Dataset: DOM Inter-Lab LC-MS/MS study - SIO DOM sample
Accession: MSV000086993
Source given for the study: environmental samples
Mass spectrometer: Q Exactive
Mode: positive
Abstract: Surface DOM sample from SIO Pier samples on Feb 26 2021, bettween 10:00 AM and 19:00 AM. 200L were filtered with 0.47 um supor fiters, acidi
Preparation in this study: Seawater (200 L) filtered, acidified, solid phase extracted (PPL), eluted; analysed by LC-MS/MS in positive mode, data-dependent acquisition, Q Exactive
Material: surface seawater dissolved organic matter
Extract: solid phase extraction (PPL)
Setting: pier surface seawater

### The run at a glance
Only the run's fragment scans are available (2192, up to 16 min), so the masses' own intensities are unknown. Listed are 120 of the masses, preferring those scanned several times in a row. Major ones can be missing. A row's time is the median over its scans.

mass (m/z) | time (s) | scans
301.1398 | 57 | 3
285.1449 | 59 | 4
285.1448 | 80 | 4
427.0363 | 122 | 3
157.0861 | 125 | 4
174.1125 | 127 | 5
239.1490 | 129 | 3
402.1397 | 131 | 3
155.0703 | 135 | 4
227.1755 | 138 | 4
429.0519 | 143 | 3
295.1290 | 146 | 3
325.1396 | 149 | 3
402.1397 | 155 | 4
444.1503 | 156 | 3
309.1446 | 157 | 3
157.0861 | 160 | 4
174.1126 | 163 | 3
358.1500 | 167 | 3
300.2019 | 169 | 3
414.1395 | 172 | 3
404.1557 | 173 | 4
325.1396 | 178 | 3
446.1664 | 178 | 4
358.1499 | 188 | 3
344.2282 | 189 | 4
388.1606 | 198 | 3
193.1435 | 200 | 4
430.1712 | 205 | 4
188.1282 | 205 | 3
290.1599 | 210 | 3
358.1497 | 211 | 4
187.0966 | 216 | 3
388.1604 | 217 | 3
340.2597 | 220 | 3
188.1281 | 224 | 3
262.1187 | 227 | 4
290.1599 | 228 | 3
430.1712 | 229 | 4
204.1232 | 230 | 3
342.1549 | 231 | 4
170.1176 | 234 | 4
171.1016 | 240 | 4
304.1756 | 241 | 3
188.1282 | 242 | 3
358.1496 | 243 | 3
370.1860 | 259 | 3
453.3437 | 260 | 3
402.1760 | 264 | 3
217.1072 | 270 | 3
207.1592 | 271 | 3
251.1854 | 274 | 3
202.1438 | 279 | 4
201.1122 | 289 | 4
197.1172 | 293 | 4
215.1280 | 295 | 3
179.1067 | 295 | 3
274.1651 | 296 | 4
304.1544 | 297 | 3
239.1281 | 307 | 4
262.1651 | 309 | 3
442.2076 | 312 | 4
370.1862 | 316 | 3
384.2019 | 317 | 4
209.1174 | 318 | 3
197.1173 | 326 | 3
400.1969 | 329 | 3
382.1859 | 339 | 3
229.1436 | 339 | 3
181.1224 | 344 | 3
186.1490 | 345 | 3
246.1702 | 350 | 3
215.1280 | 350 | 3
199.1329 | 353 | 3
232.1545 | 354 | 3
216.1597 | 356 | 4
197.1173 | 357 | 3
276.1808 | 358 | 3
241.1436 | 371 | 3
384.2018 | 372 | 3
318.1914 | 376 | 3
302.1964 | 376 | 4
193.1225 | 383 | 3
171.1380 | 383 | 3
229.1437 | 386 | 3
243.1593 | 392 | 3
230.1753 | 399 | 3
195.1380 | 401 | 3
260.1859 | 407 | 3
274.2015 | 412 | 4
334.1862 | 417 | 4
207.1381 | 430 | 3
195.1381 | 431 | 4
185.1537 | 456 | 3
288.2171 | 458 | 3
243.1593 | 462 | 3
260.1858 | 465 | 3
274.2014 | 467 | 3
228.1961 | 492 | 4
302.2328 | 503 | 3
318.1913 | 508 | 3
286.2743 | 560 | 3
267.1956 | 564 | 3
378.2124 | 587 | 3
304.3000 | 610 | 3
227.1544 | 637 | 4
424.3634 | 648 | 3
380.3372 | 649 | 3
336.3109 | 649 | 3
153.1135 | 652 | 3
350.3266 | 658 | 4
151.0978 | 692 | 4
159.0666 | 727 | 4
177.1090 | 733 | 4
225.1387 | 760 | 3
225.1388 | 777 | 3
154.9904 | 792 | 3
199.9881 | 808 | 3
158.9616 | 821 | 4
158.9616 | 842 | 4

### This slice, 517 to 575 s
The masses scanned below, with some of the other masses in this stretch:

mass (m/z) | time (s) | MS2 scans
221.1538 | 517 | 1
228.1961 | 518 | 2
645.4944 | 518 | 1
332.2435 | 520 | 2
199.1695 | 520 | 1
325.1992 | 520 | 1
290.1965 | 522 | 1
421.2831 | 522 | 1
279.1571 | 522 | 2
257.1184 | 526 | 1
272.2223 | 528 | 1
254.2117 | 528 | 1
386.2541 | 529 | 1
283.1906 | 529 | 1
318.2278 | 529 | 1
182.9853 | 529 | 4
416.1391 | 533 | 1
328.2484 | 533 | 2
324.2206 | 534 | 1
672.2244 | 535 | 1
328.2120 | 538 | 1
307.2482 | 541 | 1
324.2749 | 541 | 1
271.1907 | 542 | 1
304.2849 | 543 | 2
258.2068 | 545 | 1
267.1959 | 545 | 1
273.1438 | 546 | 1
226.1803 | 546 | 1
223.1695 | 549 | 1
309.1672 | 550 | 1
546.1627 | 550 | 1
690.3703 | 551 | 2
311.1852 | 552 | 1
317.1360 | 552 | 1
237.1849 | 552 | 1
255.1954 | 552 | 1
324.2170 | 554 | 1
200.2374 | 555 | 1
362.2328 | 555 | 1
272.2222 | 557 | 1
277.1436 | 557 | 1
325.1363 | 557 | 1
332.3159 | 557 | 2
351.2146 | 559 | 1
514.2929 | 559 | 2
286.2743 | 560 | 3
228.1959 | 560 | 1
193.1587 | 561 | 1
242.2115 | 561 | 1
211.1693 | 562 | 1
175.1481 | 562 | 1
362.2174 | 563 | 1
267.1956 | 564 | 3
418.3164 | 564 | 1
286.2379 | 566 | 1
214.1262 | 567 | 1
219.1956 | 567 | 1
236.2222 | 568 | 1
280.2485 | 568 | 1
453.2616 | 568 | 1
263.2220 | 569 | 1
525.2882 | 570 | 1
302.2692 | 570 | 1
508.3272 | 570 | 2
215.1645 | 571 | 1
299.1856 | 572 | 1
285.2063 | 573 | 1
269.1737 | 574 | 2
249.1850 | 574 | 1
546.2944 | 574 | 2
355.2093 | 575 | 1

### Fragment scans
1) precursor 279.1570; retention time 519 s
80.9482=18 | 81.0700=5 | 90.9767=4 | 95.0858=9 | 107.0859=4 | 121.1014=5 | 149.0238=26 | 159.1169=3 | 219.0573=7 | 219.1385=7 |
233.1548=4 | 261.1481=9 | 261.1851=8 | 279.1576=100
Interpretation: Ion formula C14H24NaO4+; adduct and structure open. This ion alone may not settle the call.

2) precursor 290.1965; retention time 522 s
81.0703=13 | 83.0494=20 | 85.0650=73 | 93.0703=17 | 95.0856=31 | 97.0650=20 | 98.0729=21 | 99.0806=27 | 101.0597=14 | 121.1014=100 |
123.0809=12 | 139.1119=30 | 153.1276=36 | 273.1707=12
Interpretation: Ion formula C14H28NO5+; adduct and structure open.
Peak formulas, by exact mass: 273.1707 = C14H25O5+ (NH3 lost); 153.1276 = C10H17O+ (C4H11NO4 lost); 139.1119 = C9H15O+ (C5H13NO4 lost); 123.0809 = C8H11O+; 121.1014 = C9H13+; 101.0597 = C5H9O2+ (C9H19NO3 lost); 99.0806 = C6H11O+ (C8H17NO4 lost); 97.0650 = C6H9O+ (C8H19NO4 lost); 95.0856 = C7H11+ (C7H17NO5 lost); 93.0703 = C7H9+; 85.0650 = C5H9O+; 83.0494 = C5H7O+; 81.0703 = C6H9+

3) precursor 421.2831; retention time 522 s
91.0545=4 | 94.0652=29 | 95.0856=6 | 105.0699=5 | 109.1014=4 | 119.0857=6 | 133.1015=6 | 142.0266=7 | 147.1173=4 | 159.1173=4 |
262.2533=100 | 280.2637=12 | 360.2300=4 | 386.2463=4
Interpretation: Ion C20H42N2O5P+, likely [M+H]+ of C20H41N2O5P; structure open. Likely class: Organic phosphoric acids and derivatives.
Peak formulas, by exact mass: 386.2463 = C20H37NO4P+ (H2O + NH3 lost); 280.2637 = C18H34NO+ (C2H8NO4P lost); 262.2533 = C18H32N+; 159.1173 = C12H15+; 147.1173 = C11H15+; 142.0266 = C2H9NO4P+; 133.1015 = C10H13+; 119.0857 = C9H11+; 105.0699 = C8H9+; 95.0856 = C7H11+; 94.0652 = C6H8N+; 91.0545 = C7H7+
Possible structures for C20H41N2O5P [M+H]+ (probability): CCCCCCCCCC=CCCC=CC(O)C(N)COP(=O)(O)OCCN (in silico) 16%; not listed 84%

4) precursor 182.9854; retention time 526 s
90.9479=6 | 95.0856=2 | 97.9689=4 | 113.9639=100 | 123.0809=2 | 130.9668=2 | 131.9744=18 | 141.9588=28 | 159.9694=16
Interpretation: Likely inorganic or metal-containing ion.

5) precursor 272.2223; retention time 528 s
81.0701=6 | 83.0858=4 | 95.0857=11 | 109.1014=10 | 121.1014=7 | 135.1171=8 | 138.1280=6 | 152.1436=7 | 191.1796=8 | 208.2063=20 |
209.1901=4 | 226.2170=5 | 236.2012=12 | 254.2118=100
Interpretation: Ion C15H30NO3+, likely [M+H]+ of C15H29NO3; structure open.
Peak formulas, by exact mass: 254.2118 = C15H28NO2+ (H2O lost); 236.2012 = C15H26NO+ (2 H2O lost); 226.2170 = C14H28NO+ (CH2O2 lost); 209.1901 = C14H25O+ (CH5NO2 lost); 208.2063 = C14H26N+ (CH2O2 + H2O lost); 191.1796 = C14H23+; 152.1436 = C10H18N+ (C5H12O3 lost); 138.1280 = C9H16N+ (C6H14O3 lost); 135.1171 = C10H15+; 121.1014 = C9H13+; 109.1014 = C8H13+ (C7H17NO3 lost); 95.0857 = C7H11+ (C8H19NO3 lost); 83.0858 = C6H11+ (C9H19NO3 lost); 81.0701 = C6H9+ (C9H21NO3 lost)
Possible structures for C15H29NO3 [M+H]+ (probability): 15-amino-15-oxopentadecanoic acid, NC(=O)CCCCCCCCCCCCCC(=O)O (in silico) 16%; not listed 84%

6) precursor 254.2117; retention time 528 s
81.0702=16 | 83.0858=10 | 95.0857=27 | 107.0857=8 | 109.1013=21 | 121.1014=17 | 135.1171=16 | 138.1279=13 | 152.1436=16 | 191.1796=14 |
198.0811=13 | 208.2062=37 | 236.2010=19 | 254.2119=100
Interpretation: Appears at about the same time as scan 5, and the two masses fit one molecule, C15H29NO3, as [M+H]+ there and [M+H-H2O]+ here. So this ion is probably C15H28NO2+.
Peak formulas, by exact mass: 254.2119 = C15H28NO2+ precursor; 236.2010 = C15H26NO+ (H2O lost); 208.2062 = C14H26N+ (CH2O2 lost); 191.1796 = C14H23+ (CH5NO2 lost); 152.1436 = C10H18N+ (C5H10O2 lost); 138.1279 = C9H16N+ (C6H12O2 lost); 135.1171 = C10H15+ (C5H13NO2 lost); 121.1014 = C9H13+ (C6H15NO2 lost); 109.1013 = C8H13+ (C7H15NO2 lost); 107.0857 = C8H11+ (C7H17NO2 lost); 95.0857 = C7H11+ (C8H17NO2 lost); 83.0858 = C6H11+ (C9H17NO2 lost); 81.0702 = C6H9+ (C9H19NO2 lost)

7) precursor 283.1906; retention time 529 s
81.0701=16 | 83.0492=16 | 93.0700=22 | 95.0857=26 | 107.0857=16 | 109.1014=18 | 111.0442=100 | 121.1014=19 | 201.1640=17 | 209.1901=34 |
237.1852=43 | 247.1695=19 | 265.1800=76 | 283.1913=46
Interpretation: Ion formula C16H27O4+; adduct and structure open.
Peak formulas, by exact mass: 283.1913 = C16H27O4+ precursor; 265.1800 = C16H25O3+ (H2O lost); 247.1695 = C16H23O2+ (2 H2O lost); 237.1852 = C15H25O2+ (CH2O2 lost); 209.1901 = C14H25O+ (C2H2O3 lost); 201.1640 = C15H21+; 121.1014 = C9H13+ (C7H14O4 lost); 111.0442 = C6H7O2+ (C10H20O2 lost); 109.1014 = C8H13+ (C8H14O4 lost); 107.0857 = C8H11+ (C8H16O4 lost); 95.0857 = C7H11+ (C9H16O4 lost); 93.0700 = C7H9+ (C9H18O4 lost); 83.0492 = C5H7O+; 81.0701 = C6H9+

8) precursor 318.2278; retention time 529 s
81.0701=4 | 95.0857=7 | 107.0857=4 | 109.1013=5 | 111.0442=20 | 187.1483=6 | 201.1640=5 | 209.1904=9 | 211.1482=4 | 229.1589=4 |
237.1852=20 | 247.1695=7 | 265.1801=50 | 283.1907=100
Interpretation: Ion C16H32NO5+, likely [M+NH4]+ of C16H28O5; structure open.
Peak formulas, by exact mass: 283.1907 = C16H27O4+ (H2O + NH3 lost); 265.1801 = C16H25O3+ (2 H2O + NH3 lost); 247.1695 = C16H23O2+; 237.1852 = C15H25O2+; 229.1589 = C16H21O+; 209.1904 = C14H25O+ (C2H7NO4 lost); 201.1640 = C15H21+; 187.1483 = C14H19+; 111.0442 = C6H7O2+; 109.1013 = C8H13+; 95.0857 = C7H11+; 81.0701 = C6H9+
Possible structures for C16H28O5 [M+NH4]+ (probability): O=C(O)CCCCCCCCCCCC(=O)CCC(=O)O (in silico) 7%; 3-oxohexadecanedioic acid, O=C(O)CCCCCCCCCCCCC(=O)CC(=O)O 6%; 5-oxohexadecanedioic acid, O=C(O)CCCCCCCCCCC(=O)CCCC(=O)O 5%; not listed 82%

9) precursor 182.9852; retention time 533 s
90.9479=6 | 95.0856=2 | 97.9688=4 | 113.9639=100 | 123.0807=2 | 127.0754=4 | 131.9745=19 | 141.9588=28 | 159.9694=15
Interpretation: Likely inorganic or metal-containing ion.

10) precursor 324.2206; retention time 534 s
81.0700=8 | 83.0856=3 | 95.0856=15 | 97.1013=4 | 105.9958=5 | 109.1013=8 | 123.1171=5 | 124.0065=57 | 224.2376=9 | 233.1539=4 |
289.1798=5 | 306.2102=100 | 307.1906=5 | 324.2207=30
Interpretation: Ion C15H34NO4S+, likely [M+H]+ of C15H33NO4S; structure open. Likely class: Organic sulfonic acids and derivatives.
Peak formulas, by exact mass: 324.2207 = C15H34NO4S+ precursor; 306.2102 = C15H32NO3S+ (H2O lost); 224.2376 = C15H30N+; 124.0065 = C2H6NO3S+; 123.1171 = C9H15+; 109.1013 = C8H13+; 105.9958 = C2H4NO2S+; 97.1013 = C7H13+; 95.0856 = C7H11+; 81.0700 = C6H9+
Possible structures for C15H33NO4S [M+H]+ (probability): CCCCCCCCCCCCC(O)C(N)CS(=O)(=O)O (in silico) 13%; CC(C)CCCCCCCCCC(O)C(N)CS(=O)(=O)O (in silico) 3%; not listed 84%

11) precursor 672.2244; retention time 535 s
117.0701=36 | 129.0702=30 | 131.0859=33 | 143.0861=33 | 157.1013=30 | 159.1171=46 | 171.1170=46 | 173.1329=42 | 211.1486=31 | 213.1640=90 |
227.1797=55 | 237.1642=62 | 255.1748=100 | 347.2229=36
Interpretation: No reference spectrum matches. No confident formula. Low-mass fragments fit 173.1329 C13H17+, 171.1170 C13H15+, 159.1171 C12H15+, 157.1013 C12H13+, 143.0861 C11H11+, 131.0859 C10H11+, 129.0702 C10H9+, 117.0701 C9H9+.

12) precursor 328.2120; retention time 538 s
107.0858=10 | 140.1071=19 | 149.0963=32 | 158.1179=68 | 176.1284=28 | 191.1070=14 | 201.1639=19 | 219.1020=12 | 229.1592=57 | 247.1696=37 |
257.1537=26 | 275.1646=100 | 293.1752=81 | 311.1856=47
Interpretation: Ion formula C17H30NO5+; adduct and structure open.
Peak formulas, by exact mass: 311.1856 = C17H27O5+ (NH3 lost); 293.1752 = C17H25O4+ (H2O + NH3 lost); 275.1646 = C17H23O3+ (2 H2O + NH3 lost); 257.1537 = C17H21O2+; 247.1696 = C16H23O2+; 229.1592 = C16H21O+; 201.1639 = C15H21+; 176.1284 = C8H18NO3+ (C9H12O2 lost); 158.1179 = C8H16NO2+ (C9H14O3 lost); 149.0963 = C10H13O+ (C7H17NO4 lost); 107.0858 = C8H11+

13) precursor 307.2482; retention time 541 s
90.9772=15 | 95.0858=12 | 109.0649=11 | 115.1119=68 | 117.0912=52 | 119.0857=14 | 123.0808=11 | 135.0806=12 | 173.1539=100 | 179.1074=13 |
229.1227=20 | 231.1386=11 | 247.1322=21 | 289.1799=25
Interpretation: Ion C16H35O5+, likely [M+H]+ of C16H34O5; structure open.
Peak formulas, by exact mass: 173.1539 = C10H21O2+ (C6H14O3 lost); 135.0806 = C9H11O+; 123.0808 = C8H11O+; 119.0857 = C9H11+; 117.0912 = C6H13O2+ (C10H22O3 lost); 115.1119 = C7H15O+ (C9H20O4 lost); 109.0649 = C7H9O+; 95.0858 = C7H11+

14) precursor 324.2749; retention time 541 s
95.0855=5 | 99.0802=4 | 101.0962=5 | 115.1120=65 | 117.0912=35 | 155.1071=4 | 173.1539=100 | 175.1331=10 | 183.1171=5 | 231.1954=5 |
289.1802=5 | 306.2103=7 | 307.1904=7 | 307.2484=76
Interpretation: Elutes with scan 13, and the two masses fit one molecule, C16H34O5, as [M+H]+ there and [M+NH4]+ here. The ion is then C16H38NO5+.
Peak formulas, by exact mass: 307.2484 = C16H35O5+ (NH3 lost); 231.1954 = C13H27O3+; 175.1331 = C9H19O3+; 173.1539 = C10H21O2+; 155.1071 = C9H15O2+; 117.0912 = C6H13O2+; 115.1120 = C7H15O+; 101.0962 = C6H13O+; 95.0855 = C7H11+
Possible structures for C16H34O5 [M+NH4]+ (probability): CCCCOCC(C)OCC(C)OCC(C)OCC(C)O 45%; 3-[3-[3-(3-butoxypropoxy)propoxy]propoxy]propan-1-ol, CCCCOCCCOCCCOCCCOCCCO 16%; 2-[2-[2-(2-butoxypropoxy)propoxy]propoxy]propan-1-ol, CCCCOC(C)COC(C)COC(C)COC(C)CO 4%; not listed 35%

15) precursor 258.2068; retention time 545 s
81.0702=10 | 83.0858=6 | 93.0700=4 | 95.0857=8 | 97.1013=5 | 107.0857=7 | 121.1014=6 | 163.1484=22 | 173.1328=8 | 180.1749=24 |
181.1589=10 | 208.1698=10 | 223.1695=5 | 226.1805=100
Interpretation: Ion formula C14H28NO3+; adduct and structure open. Likely class: Fatty Acyls.
Peak formulas, by exact mass: 226.1805 = C13H24NO2+ (CH4O lost); 223.1695 = C14H23O2+ (H2O + NH3 lost); 208.1698 = C13H22NO+; 181.1589 = C12H21O+ (C2H7NO2 lost); 180.1749 = C12H22N+ (C2H6O3 lost); 173.1328 = C13H17+; 163.1484 = C12H19+; 121.1014 = C9H13+; 107.0857 = C8H11+; 97.1013 = C7H13+ (C7H15NO3 lost); 95.0857 = C7H11+ (C7H17NO3 lost); 83.0858 = C6H11+ (C8H17NO3 lost); 81.0702 = C6H9+ (C8H19NO3 lost)

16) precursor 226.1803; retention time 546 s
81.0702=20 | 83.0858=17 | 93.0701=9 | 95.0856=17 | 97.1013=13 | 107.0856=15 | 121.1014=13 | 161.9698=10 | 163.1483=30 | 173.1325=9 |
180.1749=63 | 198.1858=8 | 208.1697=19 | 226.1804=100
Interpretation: Level 3: related to the [M+H-H2O]+ ion of Brassylic acid, O=C(O)CCCCCCCCCCCC(=O)O, with +HN -O (-0.9840 Da). Ion formula C13H24NO2+. The formula is firmer than the structure.
Peak formulas, by exact mass: 226.1804 = C13H24NO2+ precursor; 208.1697 = C13H22NO+ (H2O lost); 180.1749 = C12H22N+ (CH2O2 lost); 173.1325 = C13H17+ (2 H2O + NH3 lost); 163.1483 = C12H19+ (CH5NO2 lost); 121.1014 = C9H13+ (C4H11NO2 lost); 107.0856 = C8H11+ (C5H13NO2 lost); 97.1013 = C7H13+ (C6H11NO2 lost); 95.0856 = C7H11+ (C6H13NO2 lost); 93.0701 = C7H9+ (C6H15NO2 lost); 83.0858 = C6H11+ (C7H13NO2 lost); 81.0702 = C6H9+ (C7H15NO2 lost)

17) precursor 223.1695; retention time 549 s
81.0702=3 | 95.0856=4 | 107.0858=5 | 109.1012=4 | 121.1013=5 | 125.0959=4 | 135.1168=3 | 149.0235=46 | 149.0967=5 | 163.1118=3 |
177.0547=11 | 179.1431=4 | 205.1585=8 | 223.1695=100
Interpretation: Ion formula C14H23O2+; adduct and structure open.

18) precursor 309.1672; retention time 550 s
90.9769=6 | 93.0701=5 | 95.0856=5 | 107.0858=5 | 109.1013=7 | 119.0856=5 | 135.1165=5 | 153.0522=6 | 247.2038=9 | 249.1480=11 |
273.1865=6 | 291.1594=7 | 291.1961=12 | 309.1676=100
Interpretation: Ion C15H26NaO5+, likely [M+Na]+ of C15H26O5; structure open. This ion alone may not settle the call.
Peak formulas, by exact mass: 309.1676 = C15H26NaO5+ precursor; 249.1480 = C15H21O3+; 153.0522 = C6H10NaO3+ (C9H16O2 lost); 135.1165 = C10H15+ (C5H11NaO5 lost); 119.0856 = C9H11+; 109.1013 = C8H13+; 107.0858 = C8H11+; 95.0856 = C7H11+; 93.0701 = C7H9+

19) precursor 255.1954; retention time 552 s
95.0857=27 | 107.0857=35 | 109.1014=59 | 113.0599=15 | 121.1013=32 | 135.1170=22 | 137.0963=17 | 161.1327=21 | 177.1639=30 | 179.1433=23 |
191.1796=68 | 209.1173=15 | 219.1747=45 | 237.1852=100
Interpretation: Ion formula C15H27O3+; adduct and structure open.
Peak formulas, by exact mass: 237.1852 = C15H25O2+ (H2O lost); 219.1747 = C15H23O+ (2 H2O lost); 191.1796 = C14H23+ (CH2O2 + H2O lost); 179.1433 = C12H19O+ (C3H8O2 lost); 177.1639 = C13H21+ (C2H6O3 lost); 161.1327 = C12H17+; 137.0963 = C9H13O+ (C6H14O2 lost); 135.1170 = C10H15+ (C5H12O3 lost); 121.1013 = C9H13+ (C6H14O3 lost); 113.0599 = C6H9O2+ (C9H18O lost); 109.1014 = C8H13+ (C7H14O3 lost); 107.0857 = C8H11+ (C7H16O3 lost); 95.0857 = C7H11+ (C8H16O3 lost)

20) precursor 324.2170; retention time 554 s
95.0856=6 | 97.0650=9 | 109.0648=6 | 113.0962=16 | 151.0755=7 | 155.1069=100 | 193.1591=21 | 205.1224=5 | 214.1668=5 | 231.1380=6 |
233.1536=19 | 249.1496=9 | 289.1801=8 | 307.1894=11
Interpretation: Ion C18H30NO4+, likely [M+NH4]+ of C18H26O4; structure open.
Peak formulas, by exact mass: 289.1801 = C18H25O3+ (H2O + NH3 lost); 249.1496 = C15H21O3+ (C3H9NO lost); 233.1536 = C15H21O2+ (C3H9NO2 lost); 231.1380 = C15H19O2+; 205.1224 = C13H17O2+ (C5H13NO2 lost); 193.1591 = C13H21O+ (C5H9NO3 lost); 155.1069 = C9H15O2+ (C9H15NO2 lost); 151.0755 = C9H11O2+ (C9H19NO2 lost); 113.0962 = C7H13O+; 109.0648 = C7H9O+; 97.0650 = C6H9O+; 95.0856 = C7H11+

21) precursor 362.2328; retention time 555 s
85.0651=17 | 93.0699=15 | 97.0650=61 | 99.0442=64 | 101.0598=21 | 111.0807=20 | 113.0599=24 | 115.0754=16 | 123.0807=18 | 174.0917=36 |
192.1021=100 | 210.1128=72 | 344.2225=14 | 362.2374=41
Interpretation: Ion formula C21H32NO4+; adduct and structure open.
Peak formulas, by exact mass: 344.2225 = C21H30NO3+ (H2O lost); 210.1128 = C11H16NO3+ (C10H16O lost); 192.1021 = C11H14NO2+ (C10H18O2 lost); 174.0917 = C11H12NO+ (C10H20O3 lost); 123.0807 = C8H11O+; 115.0754 = C6H11O2+; 113.0599 = C6H9O2+; 111.0807 = C7H11O+; 101.0598 = C5H9O2+; 99.0442 = C5H7O2+; 97.0650 = C6H9O+; 93.0699 = C7H9+; 85.0651 = C5H9O+

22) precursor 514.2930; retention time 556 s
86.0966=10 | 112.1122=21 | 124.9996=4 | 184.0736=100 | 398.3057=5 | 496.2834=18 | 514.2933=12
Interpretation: A weak lead: LPC 18:5, C26H44NO7P, [M+H]+.
Peak formulas, by exact mass: 514.2933 = C26H45NO7P+ precursor; 496.2834 = C26H43NO6P+ (H2O lost); 184.0736 = C5H15NO4P+; 124.9996 = C2H6O4P+; 112.1122 = C7H14N+; 86.0966 = C5H12N+

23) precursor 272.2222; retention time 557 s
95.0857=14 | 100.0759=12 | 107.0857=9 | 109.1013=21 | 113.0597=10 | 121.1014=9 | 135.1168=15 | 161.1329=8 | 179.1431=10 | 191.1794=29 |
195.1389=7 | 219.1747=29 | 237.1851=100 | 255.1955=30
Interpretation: Ion formula C15H30NO3+; adduct and structure open.
Peak formulas, by exact mass: 255.1955 = C15H27O3+ (NH3 lost); 237.1851 = C15H25O2+ (H2O + NH3 lost); 219.1747 = C15H23O+ (2 H2O + NH3 lost); 195.1389 = C12H19O2+; 191.1794 = C14H23+; 179.1431 = C12H19O+; 161.1329 = C12H17+; 135.1168 = C10H15+; 121.1014 = C9H13+; 113.0597 = C6H9O2+ (C9H21NO lost); 109.1013 = C8H13+ (C7H17NO3 lost); 107.0857 = C8H11+; 95.0857 = C7H11+ (C8H19NO3 lost)

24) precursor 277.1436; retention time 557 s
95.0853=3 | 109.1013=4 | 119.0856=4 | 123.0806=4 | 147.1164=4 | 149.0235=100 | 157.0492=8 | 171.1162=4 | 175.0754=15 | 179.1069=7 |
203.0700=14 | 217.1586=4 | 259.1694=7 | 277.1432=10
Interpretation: Ion formula C16H21O4+; adduct and structure open.
Peak formulas, by exact mass: 277.1432 = C16H21O4+ precursor; 203.0700 = C12H11O3+ (C4H10O lost); 179.1069 = C11H15O2+ (C5H6O2 lost); 175.0754 = C11H11O2+ (C5H10O2 lost); 157.0492 = C7H9O4+ (C9H12 lost); 149.0235 = C8H5O3+ (C8H16O lost); 123.0806 = C8H11O+ (C8H10O3 lost); 119.0856 = C9H11+ (C7H10O4 lost)

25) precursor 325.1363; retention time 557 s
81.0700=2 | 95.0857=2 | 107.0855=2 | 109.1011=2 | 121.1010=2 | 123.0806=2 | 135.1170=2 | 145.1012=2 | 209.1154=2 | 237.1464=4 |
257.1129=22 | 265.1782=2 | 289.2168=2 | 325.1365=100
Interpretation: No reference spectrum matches. No confident formula. Low-mass fragments fit 145.1012 C11H13+, 135.1170 C10H15+, 123.0806 C8H11O+, 121.1010 C9H13+, 109.1011 C8H13+, 107.0855 C8H11+, 95.0857 C7H11+, 81.0700 C6H9+.

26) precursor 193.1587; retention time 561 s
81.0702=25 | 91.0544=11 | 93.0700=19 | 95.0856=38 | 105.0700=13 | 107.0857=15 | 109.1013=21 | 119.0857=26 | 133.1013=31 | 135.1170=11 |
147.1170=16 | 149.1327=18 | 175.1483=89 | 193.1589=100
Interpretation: Ion formula C13H21O+; adduct and structure open. May be an in-source fragment.
Peak formulas, by exact mass: 193.1589 = C13H21O+ precursor; 175.1483 = C13H19+ (H2O lost); 149.1327 = C11H17+ (C2H4O lost); 147.1170 = C11H15+ (C2H6O lost); 135.1170 = C10H15+ (C3H6O lost); 133.1013 = C10H13+ (C3H8O lost); 119.0857 = C9H11+ (C4H10O lost); 109.1013 = C8H13+ (C5H8O lost); 107.0857 = C8H11+ (C5H10O lost); 105.0700 = C8H9+ (C5H12O lost); 95.0856 = C7H11+ (C6H10O lost); 93.0700 = C7H9+ (C6H12O lost); 91.0544 = C7H7+ (C6H14O lost); 81.0702 = C6H9+ (C7H12O lost)

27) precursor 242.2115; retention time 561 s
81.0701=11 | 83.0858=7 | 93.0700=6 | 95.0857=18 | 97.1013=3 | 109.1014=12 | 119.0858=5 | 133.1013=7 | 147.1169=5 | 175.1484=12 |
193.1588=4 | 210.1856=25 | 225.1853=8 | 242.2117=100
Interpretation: Ion formula C14H28NO2+; adduct and structure open.
Peak formulas, by exact mass: 242.2117 = C14H28NO2+ precursor; 225.1853 = C14H25O2+ (NH3 lost); 210.1856 = C13H24NO+ (CH4O lost); 193.1588 = C13H21O+; 175.1484 = C13H19+; 147.1169 = C11H15+; 133.1013 = C10H13+; 119.0858 = C9H11+; 109.1014 = C8H13+ (C6H15NO2 lost); 97.1013 = C7H13+ (C7H15NO2 lost); 95.0857 = C7H11+ (C7H17NO2 lost); 93.0700 = C7H9+; 83.0858 = C6H11+ (C8H17NO2 lost); 81.0701 = C6H9+ (C8H19NO2 lost)

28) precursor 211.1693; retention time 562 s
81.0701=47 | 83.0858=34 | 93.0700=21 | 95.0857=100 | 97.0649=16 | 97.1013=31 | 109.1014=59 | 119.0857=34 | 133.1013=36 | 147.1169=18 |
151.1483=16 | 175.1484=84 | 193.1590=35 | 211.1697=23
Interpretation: Ion formula C13H23O2+; adduct and structure open.
Peak formulas, by exact mass: 211.1697 = C13H23O2+ precursor; 193.1590 = C13H21O+ (H2O lost); 175.1484 = C13H19+ (2 H2O lost); 151.1483 = C11H19+ (C2H4O2 lost); 147.1169 = C11H15+; 133.1013 = C10H13+; 109.1014 = C8H13+ (C5H10O2 lost); 97.1013 = C7H13+ (C6H10O2 lost); 97.0649 = C6H9O+ (C7H14O lost); 95.0857 = C7H11+ (C6H12O2 lost); 93.0700 = C7H9+ (C6H14O2 lost); 83.0858 = C6H11+ (C7H12O2 lost); 81.0701 = C6H9+ (C7H14O2 lost)

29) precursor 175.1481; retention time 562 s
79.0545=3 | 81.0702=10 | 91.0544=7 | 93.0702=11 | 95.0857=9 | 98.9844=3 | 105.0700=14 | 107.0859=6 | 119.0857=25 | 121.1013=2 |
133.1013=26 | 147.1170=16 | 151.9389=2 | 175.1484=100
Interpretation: Ion formula C13H19+; adduct and structure open. May be an in-source fragment.
Peak formulas, by exact mass: 175.1484 = C13H19+ precursor; 147.1170 = C11H15+ (C2H4 lost); 133.1013 = C10H13+ (C3H6 lost); 121.1013 = C9H13+ (C4H6 lost); 119.0857 = C9H11+ (C4H8 lost); 107.0859 = C8H11+ (C5H8 lost); 105.0700 = C8H9+ (C5H10 lost); 95.0857 = C7H11+ (C6H8 lost); 93.0702 = C7H9+ (C6H10 lost); 91.0544 = C7H7+ (C6H12 lost); 81.0702 = C6H9+ (C7H10 lost); 79.0545 = C6H7+ (C7H12 lost)

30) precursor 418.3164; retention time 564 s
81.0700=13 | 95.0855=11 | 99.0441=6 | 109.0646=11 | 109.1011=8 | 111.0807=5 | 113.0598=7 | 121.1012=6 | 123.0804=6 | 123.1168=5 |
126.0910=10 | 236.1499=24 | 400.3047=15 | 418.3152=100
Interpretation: [M+H]+ of LDGTS 12:0, C22H43NO6 (rule-based lipid annotation).
Peak formulas, by exact mass: 418.3152 = C22H44NO6+ precursor; 236.1499 = C10H22NO5+ (C12H22O lost); 126.0910 = C7H12NO+; 123.1168 = C9H15+; 123.0804 = C8H11O+; 121.1012 = C9H13+; 113.0598 = C6H9O2+; 111.0807 = C7H11O+; 109.1011 = C8H13+; 109.0646 = C7H9O+; 99.0441 = C5H7O2+; 95.0855 = C7H11+; 81.0700 = C6H9+

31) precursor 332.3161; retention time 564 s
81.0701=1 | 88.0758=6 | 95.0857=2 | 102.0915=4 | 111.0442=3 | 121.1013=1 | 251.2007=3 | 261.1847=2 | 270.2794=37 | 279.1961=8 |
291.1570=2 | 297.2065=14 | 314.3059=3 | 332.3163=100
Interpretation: Ion formula C19H42NO3+; adduct and structure open.
Peak formulas, by exact mass: 332.3163 = C19H42NO3+ precursor; 314.3059 = C19H40NO2+ (H2O lost); 270.2794 = C17H36NO+ (C2H6O2 lost); 95.0857 = C7H11+

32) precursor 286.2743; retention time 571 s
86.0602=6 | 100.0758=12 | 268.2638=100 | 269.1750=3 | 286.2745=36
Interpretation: Ion C17H36NO2+, likely [M+H]+ of C17H35NO2; structure open.
Peak formulas, by exact mass: 286.2745 = C17H36NO2+ precursor; 268.2638 = C17H34NO+ (H2O lost); 100.0758 = C5H10NO+ (C12H26O lost); 86.0602 = C4H8NO+

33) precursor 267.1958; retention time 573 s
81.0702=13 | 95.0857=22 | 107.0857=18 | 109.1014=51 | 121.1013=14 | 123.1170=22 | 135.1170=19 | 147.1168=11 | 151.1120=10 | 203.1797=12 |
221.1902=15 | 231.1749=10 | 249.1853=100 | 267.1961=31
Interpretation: Ion formula C16H27O3+; adduct and structure open.
Peak formulas, by exact mass: 267.1961 = C16H27O3+ precursor; 249.1853 = C16H25O2+ (H2O lost); 231.1749 = C16H23O+ (2 H2O lost); 221.1902 = C15H25O+ (CH2O2 lost); 203.1797 = C15H23+ (CH2O2 + H2O lost); 151.1120 = C10H15O+ (C6H12O2 lost); 147.1168 = C11H15+ (C5H12O3 lost); 135.1170 = C10H15+ (C6H12O3 lost); 123.1170 = C9H15+ (C7H12O3 lost); 121.1013 = C9H13+ (C7H14O3 lost); 109.1014 = C8H13+ (C8H14O3 lost); 107.0857 = C8H11+ (C8H16O3 lost); 95.0857 = C7H11+ (C9H16O3 lost); 81.0702 = C6H9+ (C10H18O3 lost)

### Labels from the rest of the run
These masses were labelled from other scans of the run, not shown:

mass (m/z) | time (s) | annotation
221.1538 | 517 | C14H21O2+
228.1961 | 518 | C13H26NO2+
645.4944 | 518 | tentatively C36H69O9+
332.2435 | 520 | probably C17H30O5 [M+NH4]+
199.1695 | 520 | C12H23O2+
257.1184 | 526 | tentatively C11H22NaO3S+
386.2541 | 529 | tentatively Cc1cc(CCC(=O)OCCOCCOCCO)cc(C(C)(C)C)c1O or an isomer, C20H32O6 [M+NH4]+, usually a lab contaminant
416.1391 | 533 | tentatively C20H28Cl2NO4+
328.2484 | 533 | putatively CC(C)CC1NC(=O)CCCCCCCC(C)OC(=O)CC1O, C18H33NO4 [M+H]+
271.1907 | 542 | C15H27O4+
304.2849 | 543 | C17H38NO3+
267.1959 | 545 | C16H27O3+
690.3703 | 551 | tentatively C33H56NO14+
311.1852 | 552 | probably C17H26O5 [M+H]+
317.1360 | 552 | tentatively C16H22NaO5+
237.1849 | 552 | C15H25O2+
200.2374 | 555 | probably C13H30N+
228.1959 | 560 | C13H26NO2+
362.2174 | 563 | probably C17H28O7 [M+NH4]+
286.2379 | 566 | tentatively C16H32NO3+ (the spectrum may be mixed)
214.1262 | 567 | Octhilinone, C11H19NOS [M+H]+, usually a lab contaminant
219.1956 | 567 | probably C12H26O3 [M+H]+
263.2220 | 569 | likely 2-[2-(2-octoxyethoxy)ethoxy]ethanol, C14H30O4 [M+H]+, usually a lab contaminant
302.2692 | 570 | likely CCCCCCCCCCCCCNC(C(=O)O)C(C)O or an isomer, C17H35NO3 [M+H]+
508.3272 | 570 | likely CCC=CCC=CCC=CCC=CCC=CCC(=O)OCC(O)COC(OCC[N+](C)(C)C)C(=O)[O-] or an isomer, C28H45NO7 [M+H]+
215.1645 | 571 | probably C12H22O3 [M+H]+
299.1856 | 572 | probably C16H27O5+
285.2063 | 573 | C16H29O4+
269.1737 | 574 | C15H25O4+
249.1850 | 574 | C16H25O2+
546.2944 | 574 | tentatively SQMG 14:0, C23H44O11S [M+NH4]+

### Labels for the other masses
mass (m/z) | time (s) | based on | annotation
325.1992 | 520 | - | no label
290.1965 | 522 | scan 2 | C14H28NO5+
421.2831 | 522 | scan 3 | probably C20H41N2O5P [M+H]+
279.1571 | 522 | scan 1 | probably C14H24NaO4+
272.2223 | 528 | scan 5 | probably C15H29NO3 [M+H]+
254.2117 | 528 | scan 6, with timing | probably [M+H-H2O]+ of the molecule that gives 272.2223 (C15H29NO3)
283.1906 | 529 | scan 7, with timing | probably [M+H-H2O]+ of the molecule that gives 318.2278 (C16H28O5)
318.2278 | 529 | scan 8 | probably C16H28O5 [M+NH4]+
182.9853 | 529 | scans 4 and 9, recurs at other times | probably an inorganic or metal-containing ion (perhaps background, or a peak's tail)
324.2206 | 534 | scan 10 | probably C15H33NO4S [M+H]+
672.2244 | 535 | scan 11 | no label
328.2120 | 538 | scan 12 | C17H30NO5+
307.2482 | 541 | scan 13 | probably C16H34O5 [M+H]+
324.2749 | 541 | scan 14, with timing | probably [M+NH4]+ of the molecule that gives 307.2482 (C16H34O5)
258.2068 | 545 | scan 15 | C14H28NO3+
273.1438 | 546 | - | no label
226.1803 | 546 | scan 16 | C13H24NO2+
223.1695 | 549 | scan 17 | probably C14H23O2+
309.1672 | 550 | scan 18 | probably C15H26O5 [M+Na]+
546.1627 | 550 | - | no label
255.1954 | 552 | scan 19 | C15H27O3+
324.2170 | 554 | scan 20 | probably C18H26O4 [M+NH4]+
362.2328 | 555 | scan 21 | C21H32NO4+
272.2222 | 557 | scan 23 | C15H30NO3+
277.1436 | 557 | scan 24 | C16H21O4+
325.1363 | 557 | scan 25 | no label
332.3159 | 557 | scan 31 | C19H42NO3+
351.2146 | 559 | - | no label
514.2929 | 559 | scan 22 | tentatively LPC 18:5, C26H44NO7P [M+H]+
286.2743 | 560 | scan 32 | probably C17H35NO2 [M+H]+
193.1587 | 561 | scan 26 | C13H21O+
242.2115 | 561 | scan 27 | C14H28NO2+
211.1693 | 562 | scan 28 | C13H23O2+
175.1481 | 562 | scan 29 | C13H19+
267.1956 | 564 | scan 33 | C16H27O3+
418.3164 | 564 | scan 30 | LDGTS 12:0, C22H43NO6 [M+H]+
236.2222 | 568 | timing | probably [M+NH4]+ of the molecule that gives 219.1956 (C12H26O3)
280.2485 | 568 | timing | probably [M+NH4]+ of the molecule that gives 263.2220 (likely 2-[2-(2-octoxyethoxy)ethoxy]ethanol), usually a lab contaminant
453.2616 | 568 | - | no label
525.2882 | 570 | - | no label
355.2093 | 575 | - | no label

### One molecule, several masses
- At 528 s, 2 masses probably come from one molecule, C15H29NO3: 272.2223 [M+H]+ and 254.2117 [M+H-H2O]+.
- At 529 s, 2 masses probably come from one molecule, C16H28O5: 318.2278 [M+NH4]+ and 283.1906 [M+H-H2O]+.
- At 541 s, 2 masses probably come from one molecule, C16H34O5: 307.2482 [M+H]+ and 324.2749 [M+NH4]+.
- At 567 s, 2 masses probably come from one molecule, C12H26O3: 219.1956 [M+H]+ and 236.2222 [M+NH4]+.
- At 569 s, 2 masses probably come from one molecule, likely 2-[2-(2-octoxyethoxy)ethoxy]ethanol (C14H30O4), usually a lab contaminant: 263.2220 [M+H]+ and 280.2485 [M+NH4]+.